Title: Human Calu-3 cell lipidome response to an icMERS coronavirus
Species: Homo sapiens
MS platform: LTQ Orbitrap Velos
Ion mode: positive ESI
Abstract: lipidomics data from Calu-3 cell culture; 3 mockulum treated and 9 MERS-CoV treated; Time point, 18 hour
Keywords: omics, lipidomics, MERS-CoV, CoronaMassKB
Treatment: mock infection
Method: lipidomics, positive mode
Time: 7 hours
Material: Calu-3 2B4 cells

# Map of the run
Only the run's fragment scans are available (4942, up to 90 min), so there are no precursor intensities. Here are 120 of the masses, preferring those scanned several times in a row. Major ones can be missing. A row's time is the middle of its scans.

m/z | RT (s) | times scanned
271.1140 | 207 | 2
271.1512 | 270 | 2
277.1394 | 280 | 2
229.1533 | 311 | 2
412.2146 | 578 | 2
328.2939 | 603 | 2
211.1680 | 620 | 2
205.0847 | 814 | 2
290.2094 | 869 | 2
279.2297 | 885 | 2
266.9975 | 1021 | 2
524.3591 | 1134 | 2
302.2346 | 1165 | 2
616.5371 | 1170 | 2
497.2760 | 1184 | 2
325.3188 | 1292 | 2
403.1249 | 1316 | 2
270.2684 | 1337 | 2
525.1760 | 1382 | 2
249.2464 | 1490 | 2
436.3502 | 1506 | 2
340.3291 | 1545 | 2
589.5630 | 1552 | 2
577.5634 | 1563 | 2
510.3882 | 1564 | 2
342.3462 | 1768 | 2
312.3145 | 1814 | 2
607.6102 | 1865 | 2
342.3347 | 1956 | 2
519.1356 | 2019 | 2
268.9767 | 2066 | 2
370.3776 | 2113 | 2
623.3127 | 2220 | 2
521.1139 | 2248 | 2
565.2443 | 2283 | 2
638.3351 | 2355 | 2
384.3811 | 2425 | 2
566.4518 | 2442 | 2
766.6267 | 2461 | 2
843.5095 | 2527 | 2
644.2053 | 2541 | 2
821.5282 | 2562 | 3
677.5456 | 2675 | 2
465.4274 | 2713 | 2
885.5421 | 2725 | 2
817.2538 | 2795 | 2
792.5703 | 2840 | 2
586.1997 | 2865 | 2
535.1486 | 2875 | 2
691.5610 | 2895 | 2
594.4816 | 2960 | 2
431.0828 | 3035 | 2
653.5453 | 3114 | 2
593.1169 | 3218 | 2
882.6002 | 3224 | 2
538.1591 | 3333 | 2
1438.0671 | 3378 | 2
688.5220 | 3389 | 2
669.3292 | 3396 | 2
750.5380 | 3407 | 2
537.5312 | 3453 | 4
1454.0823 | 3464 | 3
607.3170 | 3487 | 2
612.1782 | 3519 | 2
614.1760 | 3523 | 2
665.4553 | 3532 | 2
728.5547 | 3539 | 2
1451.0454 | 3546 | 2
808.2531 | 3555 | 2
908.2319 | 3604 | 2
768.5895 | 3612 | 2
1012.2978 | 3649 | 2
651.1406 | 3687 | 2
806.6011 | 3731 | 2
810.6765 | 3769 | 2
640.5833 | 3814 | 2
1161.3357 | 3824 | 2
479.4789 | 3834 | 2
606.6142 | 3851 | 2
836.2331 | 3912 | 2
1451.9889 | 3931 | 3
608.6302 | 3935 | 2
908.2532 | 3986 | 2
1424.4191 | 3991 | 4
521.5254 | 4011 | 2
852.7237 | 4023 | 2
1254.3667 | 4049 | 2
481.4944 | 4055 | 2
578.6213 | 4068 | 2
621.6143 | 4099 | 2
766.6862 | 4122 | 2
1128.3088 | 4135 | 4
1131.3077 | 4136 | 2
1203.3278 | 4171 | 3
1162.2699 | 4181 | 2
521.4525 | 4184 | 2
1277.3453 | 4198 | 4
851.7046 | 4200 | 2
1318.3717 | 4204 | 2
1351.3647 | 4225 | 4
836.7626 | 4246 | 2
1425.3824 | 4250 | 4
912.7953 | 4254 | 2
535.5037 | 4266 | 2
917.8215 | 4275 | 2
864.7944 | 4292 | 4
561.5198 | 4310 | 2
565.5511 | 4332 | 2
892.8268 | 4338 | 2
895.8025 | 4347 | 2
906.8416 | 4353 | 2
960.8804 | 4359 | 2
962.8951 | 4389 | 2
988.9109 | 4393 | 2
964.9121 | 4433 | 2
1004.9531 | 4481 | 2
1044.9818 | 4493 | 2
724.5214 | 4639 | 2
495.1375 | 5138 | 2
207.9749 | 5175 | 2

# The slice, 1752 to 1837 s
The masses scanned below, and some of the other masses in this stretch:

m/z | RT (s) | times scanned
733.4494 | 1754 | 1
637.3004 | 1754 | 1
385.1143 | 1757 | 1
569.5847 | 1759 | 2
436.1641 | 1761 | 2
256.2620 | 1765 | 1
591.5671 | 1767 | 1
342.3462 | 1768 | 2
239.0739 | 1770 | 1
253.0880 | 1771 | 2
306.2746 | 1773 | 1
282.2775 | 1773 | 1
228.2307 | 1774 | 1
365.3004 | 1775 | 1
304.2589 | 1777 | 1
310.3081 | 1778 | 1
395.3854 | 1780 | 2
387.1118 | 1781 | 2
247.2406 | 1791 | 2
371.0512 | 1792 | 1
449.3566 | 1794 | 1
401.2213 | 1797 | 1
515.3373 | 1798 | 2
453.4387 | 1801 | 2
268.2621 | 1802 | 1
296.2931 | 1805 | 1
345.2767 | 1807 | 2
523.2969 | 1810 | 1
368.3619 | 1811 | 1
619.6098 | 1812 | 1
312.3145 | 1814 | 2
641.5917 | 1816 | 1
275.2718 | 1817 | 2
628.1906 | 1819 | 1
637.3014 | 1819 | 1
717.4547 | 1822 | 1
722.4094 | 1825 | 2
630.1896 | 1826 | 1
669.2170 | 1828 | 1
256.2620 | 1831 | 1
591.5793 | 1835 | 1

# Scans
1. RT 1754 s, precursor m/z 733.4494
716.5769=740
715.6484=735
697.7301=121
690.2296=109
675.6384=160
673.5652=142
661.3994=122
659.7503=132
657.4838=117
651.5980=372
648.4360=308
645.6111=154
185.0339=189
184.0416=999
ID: Tentative composition C41H65O11+. A better scan would help confirm this.

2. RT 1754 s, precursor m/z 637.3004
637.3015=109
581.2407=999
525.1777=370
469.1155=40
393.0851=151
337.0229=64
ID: Tentatively CC(C)(C)c1ccc(OP2(=O)OCC3(CO2)COP(=O)(Oc2ccc(C(C)(C)C)cc2C(C)(C)C)OC3)c(C(C)(C)C)c1 (C33H50O8P2, [M+H]+). A better scan would help confirm this. Estimated probability 0.58.
Fragment ions: 637.3015 C33H51O8P2+ (precursor); 581.2407 C29H43O8P2+ (loss of C4H8); 525.1777 C25H35O8P2+; 393.0851 C15H23O8P2+; 337.0229 C11H15O8P2+
Possible structures for C33H50O8P2 [M+H]+ (probability): CC(C)(C)c1ccc(OP2(=O)OCC3(CO2)COP(=O)(Oc2ccc(C(C)(C)C)cc2C(C)(C)C)OC3)c(C(C)(C)C)c1 (58%); other (42%)

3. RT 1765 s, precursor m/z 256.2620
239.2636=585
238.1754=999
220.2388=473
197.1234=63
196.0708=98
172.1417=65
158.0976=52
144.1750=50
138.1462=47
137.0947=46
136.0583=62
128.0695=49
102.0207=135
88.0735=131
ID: Tentative composition C16H34NO+. A better scan would help confirm this. Much of the strong signal is not assigned to this ion.

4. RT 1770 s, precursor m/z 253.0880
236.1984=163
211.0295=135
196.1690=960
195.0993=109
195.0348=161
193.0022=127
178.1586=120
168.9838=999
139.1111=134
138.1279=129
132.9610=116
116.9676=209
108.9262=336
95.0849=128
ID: By mass alone: 139.1111 C9H15O+, 95.0849 C7H11+. No formula scored well. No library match.

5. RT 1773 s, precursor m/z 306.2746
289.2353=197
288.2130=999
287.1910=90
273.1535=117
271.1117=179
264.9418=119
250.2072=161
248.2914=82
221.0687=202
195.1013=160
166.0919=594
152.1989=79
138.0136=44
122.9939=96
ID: Tentative composition C18H37NNaO+. Another ion of the same compound would help confirm this. Much of the strong signal is not assigned to this ion.

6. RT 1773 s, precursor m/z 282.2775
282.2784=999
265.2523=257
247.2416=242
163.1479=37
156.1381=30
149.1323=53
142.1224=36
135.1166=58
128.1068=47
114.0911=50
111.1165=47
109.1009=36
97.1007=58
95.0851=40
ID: A weak lead: FA 18:1 amide, C18H35NO, [M+H]+. Estimated probability 0.61.
Fragment ions: 282.2784 C18H36NO+ (precursor); 265.2523 C18H33O+ (loss of NH3); 247.2416 C18H31+ (loss of H2O + NH3); 156.1381 C9H18NO+; 149.1323 C11H17+; 142.1224 C8H16NO+; 135.1166 C10H15+; 128.1068 C7H14NO+; 114.0911 C6H12NO+; 111.1165 C8H15+; 109.1009 C8H13+; 97.1007 C7H13+; 95.0851 C7H11+

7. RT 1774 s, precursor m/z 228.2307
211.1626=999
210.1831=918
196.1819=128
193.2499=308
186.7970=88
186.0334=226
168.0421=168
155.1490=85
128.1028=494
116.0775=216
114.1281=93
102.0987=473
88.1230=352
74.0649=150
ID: Tentative composition C14H30NO+. A better scan would help confirm this. Much of the strong signal is not assigned to this ion.

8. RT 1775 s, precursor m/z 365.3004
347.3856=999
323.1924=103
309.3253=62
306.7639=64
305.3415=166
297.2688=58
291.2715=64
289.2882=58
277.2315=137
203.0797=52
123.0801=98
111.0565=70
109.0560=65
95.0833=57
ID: Tentative composition C21H42NaO3+. Another ion of the same compound would help confirm this.

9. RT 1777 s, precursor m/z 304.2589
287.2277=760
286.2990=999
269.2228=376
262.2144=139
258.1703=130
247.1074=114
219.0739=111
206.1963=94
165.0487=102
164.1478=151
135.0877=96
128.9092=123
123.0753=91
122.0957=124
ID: Ion formula C18H35NNaO+; adduct and structure open. Another ion of the same compound would help confirm this. Much of the strong signal is not assigned to this ion.

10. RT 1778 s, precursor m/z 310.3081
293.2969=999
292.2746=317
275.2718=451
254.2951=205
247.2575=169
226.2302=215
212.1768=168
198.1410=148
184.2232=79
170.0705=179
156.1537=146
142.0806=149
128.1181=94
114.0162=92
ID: Tentative composition C20H40NO+.

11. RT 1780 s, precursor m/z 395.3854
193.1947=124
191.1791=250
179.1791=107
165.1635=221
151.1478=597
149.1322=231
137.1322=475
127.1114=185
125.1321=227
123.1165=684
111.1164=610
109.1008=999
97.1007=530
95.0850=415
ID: Ion C26H51O2+, likely [M+H]+ of C26H50O2; structure open. Estimated probability 0.80.
Fragment ions: 193.1947 C14H25+; 191.1791 C14H23+; 179.1791 C13H23+; 165.1635 C12H21+; 151.1478 C11H19+; 149.1322 C11H17+; 137.1322 C10H17+; 127.1114 C8H15O+; 125.1321 C9H17+; 123.1165 C9H15+; 111.1164 C8H15+; 109.1008 C8H13+; 97.1007 C7H13+; 95.0850 C7H11+

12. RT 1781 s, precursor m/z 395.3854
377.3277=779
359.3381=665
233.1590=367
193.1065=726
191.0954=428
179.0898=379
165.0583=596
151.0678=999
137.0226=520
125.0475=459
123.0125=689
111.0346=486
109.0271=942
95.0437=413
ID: Ion formula C26H51O2+; adduct and structure open. A better scan would help confirm this. Much of the strong signal is not assigned to this ion.

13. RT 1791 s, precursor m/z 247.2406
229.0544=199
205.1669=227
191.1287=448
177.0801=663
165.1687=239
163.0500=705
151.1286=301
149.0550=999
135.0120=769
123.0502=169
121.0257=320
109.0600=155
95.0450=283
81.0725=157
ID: Ion formula C18H31+; adduct and structure open. A better scan would help confirm this. Much of the strong signal is not assigned to this ion.

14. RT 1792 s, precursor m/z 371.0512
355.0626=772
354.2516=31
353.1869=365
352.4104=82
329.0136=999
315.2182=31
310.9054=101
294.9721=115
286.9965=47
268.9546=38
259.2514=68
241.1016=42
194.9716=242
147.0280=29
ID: Likely metal adduct ion. A better scan would help confirm this. Estimated probability 0.73.

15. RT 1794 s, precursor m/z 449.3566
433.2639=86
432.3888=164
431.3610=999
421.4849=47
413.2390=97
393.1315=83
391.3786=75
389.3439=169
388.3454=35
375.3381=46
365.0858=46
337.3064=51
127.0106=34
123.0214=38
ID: Tentative composition C26H50NaO4+. Another ion of the same compound would help confirm this.

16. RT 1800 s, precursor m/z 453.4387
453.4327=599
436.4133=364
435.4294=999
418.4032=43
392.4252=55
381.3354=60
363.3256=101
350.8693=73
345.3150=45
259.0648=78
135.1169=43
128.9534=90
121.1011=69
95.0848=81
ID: Neutral losses: NH3 to 436.4133, H2O to 435.4294. Tentative formulas, best first: C28H57N2O2+, score 0.98. If right, neutral C28H56N2O2, [M+H]+. If C28H57N2O2+: assigned product ions: 436.4133 C28H54NO2+, 435.4294 C28H55N2O+, 418.4032 C28H52NO+, 392.4252 C27H54N+, 135.1169 C10H15+, 121.1011 C9H13+, 95.0848 C7H11+. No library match.

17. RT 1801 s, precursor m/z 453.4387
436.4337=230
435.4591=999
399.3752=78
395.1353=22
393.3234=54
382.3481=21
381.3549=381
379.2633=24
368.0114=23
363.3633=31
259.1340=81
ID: Tentative composition C28H57N2O2+. A better scan would help confirm this. Much of the strong signal is not assigned to this ion.

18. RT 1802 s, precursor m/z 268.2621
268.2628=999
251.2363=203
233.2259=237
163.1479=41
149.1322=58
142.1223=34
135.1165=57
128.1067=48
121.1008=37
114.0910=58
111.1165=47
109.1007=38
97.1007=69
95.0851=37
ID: A weak lead: FA 17:1 amide, C17H33NO, [M+H]+. Estimated probability 0.57.
Fragment ions: 268.2628 C17H34NO+ (precursor); 251.2363 C17H31O+ (loss of NH3); 233.2259 C17H29+ (loss of H2O + NH3); 142.1223 C8H16NO+; 135.1165 C10H15+; 128.1067 C7H14NO+; 121.1008 C9H13+; 114.0910 C6H12NO+; 111.1165 C8H15+; 109.1007 C8H13+; 97.1007 C7H13+; 95.0851 C7H11+

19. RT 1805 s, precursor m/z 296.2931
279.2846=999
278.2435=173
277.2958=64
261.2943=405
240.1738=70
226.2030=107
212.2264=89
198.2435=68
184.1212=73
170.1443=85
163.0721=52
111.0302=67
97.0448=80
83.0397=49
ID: Tentative composition C19H38NO+. A better scan would help confirm this. Much of the strong signal is not assigned to this ion.

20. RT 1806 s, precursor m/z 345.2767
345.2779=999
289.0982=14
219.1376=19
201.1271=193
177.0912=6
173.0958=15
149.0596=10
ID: Ion formula C23H37O2+; adduct and structure open. Estimated probability 0.97.
Fragment ions: 345.2779 C23H37O2+ (precursor); 219.1376 C14H19O2+; 201.1271 C14H17O+; 173.0958 C12H13O+; 149.0596 C9H9O2+

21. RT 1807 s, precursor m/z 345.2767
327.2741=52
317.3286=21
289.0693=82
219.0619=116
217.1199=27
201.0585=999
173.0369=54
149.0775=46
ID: Ion formula C23H37O2+; adduct and structure open. A better scan would help confirm this. Much of the strong signal is not assigned to this ion.

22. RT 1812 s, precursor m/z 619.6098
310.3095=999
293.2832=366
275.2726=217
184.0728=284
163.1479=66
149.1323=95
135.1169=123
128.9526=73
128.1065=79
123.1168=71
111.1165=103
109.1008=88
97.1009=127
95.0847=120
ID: Ion formula C40H79N2O2+; adduct and structure open. Estimated probability 0.93.
Fragment ions: 310.3095 C20H40NO+; 293.2832 C20H37O+; 275.2726 C20H35+; 163.1479 C12H19+; 149.1323 C11H17+; 135.1169 C10H15+; 128.1065 C7H14NO+; 123.1168 C9H15+; 111.1165 C8H15+; 109.1008 C8H13+; 97.1009 C7H13+; 95.0847 C7H11+

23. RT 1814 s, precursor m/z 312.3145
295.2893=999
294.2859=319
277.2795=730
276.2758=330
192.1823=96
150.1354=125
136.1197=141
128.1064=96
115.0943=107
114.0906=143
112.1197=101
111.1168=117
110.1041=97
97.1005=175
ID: Neutral losses: NH3 to 295.2893, H2O + NH3 to 277.2795. By mass alone: 111.1168 C8H15+, 97.1005 C7H13+. No formula scored well. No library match.

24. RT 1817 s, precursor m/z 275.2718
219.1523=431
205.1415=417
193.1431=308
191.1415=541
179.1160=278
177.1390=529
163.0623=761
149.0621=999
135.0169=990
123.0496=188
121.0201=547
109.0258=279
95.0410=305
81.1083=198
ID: Ion formula C20H35+; adduct and structure open. A better scan would help confirm this. Much of the strong signal is not assigned to this ion.

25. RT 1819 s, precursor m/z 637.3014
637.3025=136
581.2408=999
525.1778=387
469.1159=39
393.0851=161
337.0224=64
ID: Neutral losses: C4H8 to 581.2408. Tentative formulas, best first: C33H51O8P2+, score 0.31. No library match.

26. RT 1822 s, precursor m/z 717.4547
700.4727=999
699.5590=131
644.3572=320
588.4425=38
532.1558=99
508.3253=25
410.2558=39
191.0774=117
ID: Tentative composition C42H61N4O6+. A better scan would help confirm this. Much of the strong signal is not assigned to this ion.

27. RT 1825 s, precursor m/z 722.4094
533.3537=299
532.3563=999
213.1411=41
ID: Tentatively Antioxidant TH-1790, Cc1cc(C(C)(C)C)c(O)c(C)c1Cn1c(=O)n(Cc2c(C)cc(C(C)(C)C)c(O)c2C)c(=O)n(Cc2c(C)cc(C(C)(C)C)c(O)c2C)c1=O (C42H57N3O6, [M+Na]+). Estimated probability 0.53. Class: Benzene and substituted derivatives. A better scan would help confirm this.
Fragment ions: 533.3537 C28H50N2NaO6+; 532.3563 C38H46NO+
Possible structures for C42H57N3O6 [M+Na]+ (probability): Antioxidant TH-1790, Cc1cc(C(C)(C)C)c(O)c(C)c1Cn1c(=O)n(Cc2c(C)cc(C(C)(C)C)c(O)c2C)c(=O)n(Cc2c(C)cc(C(C)(C)C)c(O)c2C)c1=O (53%); CCc1cc(Cn2c(=O)n(Cc3cc(CC)c(O)c(C(C)(C)C)c3)c(=O)n(Cc3cc(CC)c(O)c(C(C)(C)C)c3)c2=O)cc(C(C)(C)C)c1O (3%); CC(C)c1cc(Cn2c(=O)n(Cc3cc(C(C)C)c(O)c(C(C)C)c3)c(=O)n(Cc3cc(C(C)C)c(O)c(C(C)C)c3)c2=O)cc(C(C)C)c1O (3%); other (41%)

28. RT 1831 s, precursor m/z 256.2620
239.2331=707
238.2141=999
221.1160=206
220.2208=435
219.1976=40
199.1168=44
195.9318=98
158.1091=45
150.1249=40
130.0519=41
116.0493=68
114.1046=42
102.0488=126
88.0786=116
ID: Tentative composition C16H34NO+. Much of the strong signal is not assigned to this ion.

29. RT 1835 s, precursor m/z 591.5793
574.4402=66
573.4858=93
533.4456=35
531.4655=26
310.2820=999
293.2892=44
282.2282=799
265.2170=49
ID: Tentative composition C38H75N2O2+. A better scan would help confirm this. Much of the strong signal is not assigned to this ion.

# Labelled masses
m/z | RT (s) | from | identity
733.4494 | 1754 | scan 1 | tentatively C41H65O11+
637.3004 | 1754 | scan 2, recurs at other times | tentatively CC(C)(C)c1ccc(OP2(=O)OCC3(CO2)COP(=O)(Oc2ccc(C(C)(C)C)cc2C(C)(C)C)OC3)c(C(C)(C)C)c1, C33H50O8P2 [M+H]+, usually a lab contaminant (perhaps background, or a peak's tail)
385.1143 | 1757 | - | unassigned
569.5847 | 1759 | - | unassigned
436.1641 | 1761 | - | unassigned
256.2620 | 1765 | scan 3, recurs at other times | tentatively C16H34NO+ (the spectrum may be mixed) (perhaps background, or a peak's tail)
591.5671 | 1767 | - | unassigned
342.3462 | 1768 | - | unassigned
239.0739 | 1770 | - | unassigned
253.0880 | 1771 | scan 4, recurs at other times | unassigned (perhaps background, or a peak's tail)
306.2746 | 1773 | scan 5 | tentatively C18H37NNaO+ (the spectrum may be mixed)
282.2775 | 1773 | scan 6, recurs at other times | tentatively FA 18:1 amide, C18H35NO [M+H]+, usually a lab contaminant (perhaps background, or a peak's tail)
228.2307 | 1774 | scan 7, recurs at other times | tentatively C14H30NO+ (the spectrum may be mixed) (perhaps background, or a peak's tail)
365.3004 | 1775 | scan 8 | tentatively C21H42NaO3+
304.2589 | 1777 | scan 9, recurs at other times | probably C18H35NNaO+ (the spectrum may be mixed) (perhaps background, or a peak's tail)
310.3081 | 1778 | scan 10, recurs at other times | tentatively C20H40NO+ (perhaps background, or a peak's tail)
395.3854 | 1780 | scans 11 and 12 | probably C26H50O2 [M+H]+
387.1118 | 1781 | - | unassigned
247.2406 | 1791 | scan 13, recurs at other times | probably C18H31+ (the spectrum may be mixed) (perhaps background, or a peak's tail)
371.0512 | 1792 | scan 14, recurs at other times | probably a metal adduct ion (perhaps background, or a peak's tail)
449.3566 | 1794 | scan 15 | tentatively C26H50NaO4+
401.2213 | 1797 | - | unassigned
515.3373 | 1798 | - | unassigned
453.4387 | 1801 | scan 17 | tentatively C28H57N2O2+ (the spectrum may be mixed)
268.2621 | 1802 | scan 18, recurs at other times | tentatively FA 17:1 amide, C17H33NO [M+H]+, usually a lab contaminant (perhaps background, or a peak's tail)
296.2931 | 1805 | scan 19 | tentatively C19H38NO+ (the spectrum may be mixed)
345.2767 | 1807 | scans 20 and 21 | C23H37O2+
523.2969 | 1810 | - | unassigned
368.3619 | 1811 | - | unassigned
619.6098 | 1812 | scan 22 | C40H79N2O2+
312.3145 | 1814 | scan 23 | unassigned
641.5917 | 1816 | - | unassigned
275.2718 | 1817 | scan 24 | probably C20H35+ (the spectrum may be mixed)
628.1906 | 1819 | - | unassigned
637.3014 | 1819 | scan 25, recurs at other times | unassigned (perhaps background, or a peak's tail)
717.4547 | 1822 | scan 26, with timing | probably [M+NH4]+ of the molecule that gives 722.4094 (tentatively Antioxidant TH-1790), usually a lab contaminant
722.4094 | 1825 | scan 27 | tentatively Antioxidant TH-1790, C42H57N3O6 [M+Na]+, usually a lab contaminant
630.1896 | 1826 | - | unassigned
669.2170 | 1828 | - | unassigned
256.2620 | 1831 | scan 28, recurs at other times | tentatively C16H34NO+ (the spectrum may be mixed) (perhaps background, or a peak's tail)
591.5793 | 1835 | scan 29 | tentatively C38H75N2O2+ (the spectrum may be mixed)

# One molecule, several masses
- At 1825 s, 2 masses probably come from one molecule, tentatively Antioxidant TH-1790 (C42H57N3O6), usually a lab contaminant: 722.4094 [M+Na]+ and 717.4547 [M+NH4]+.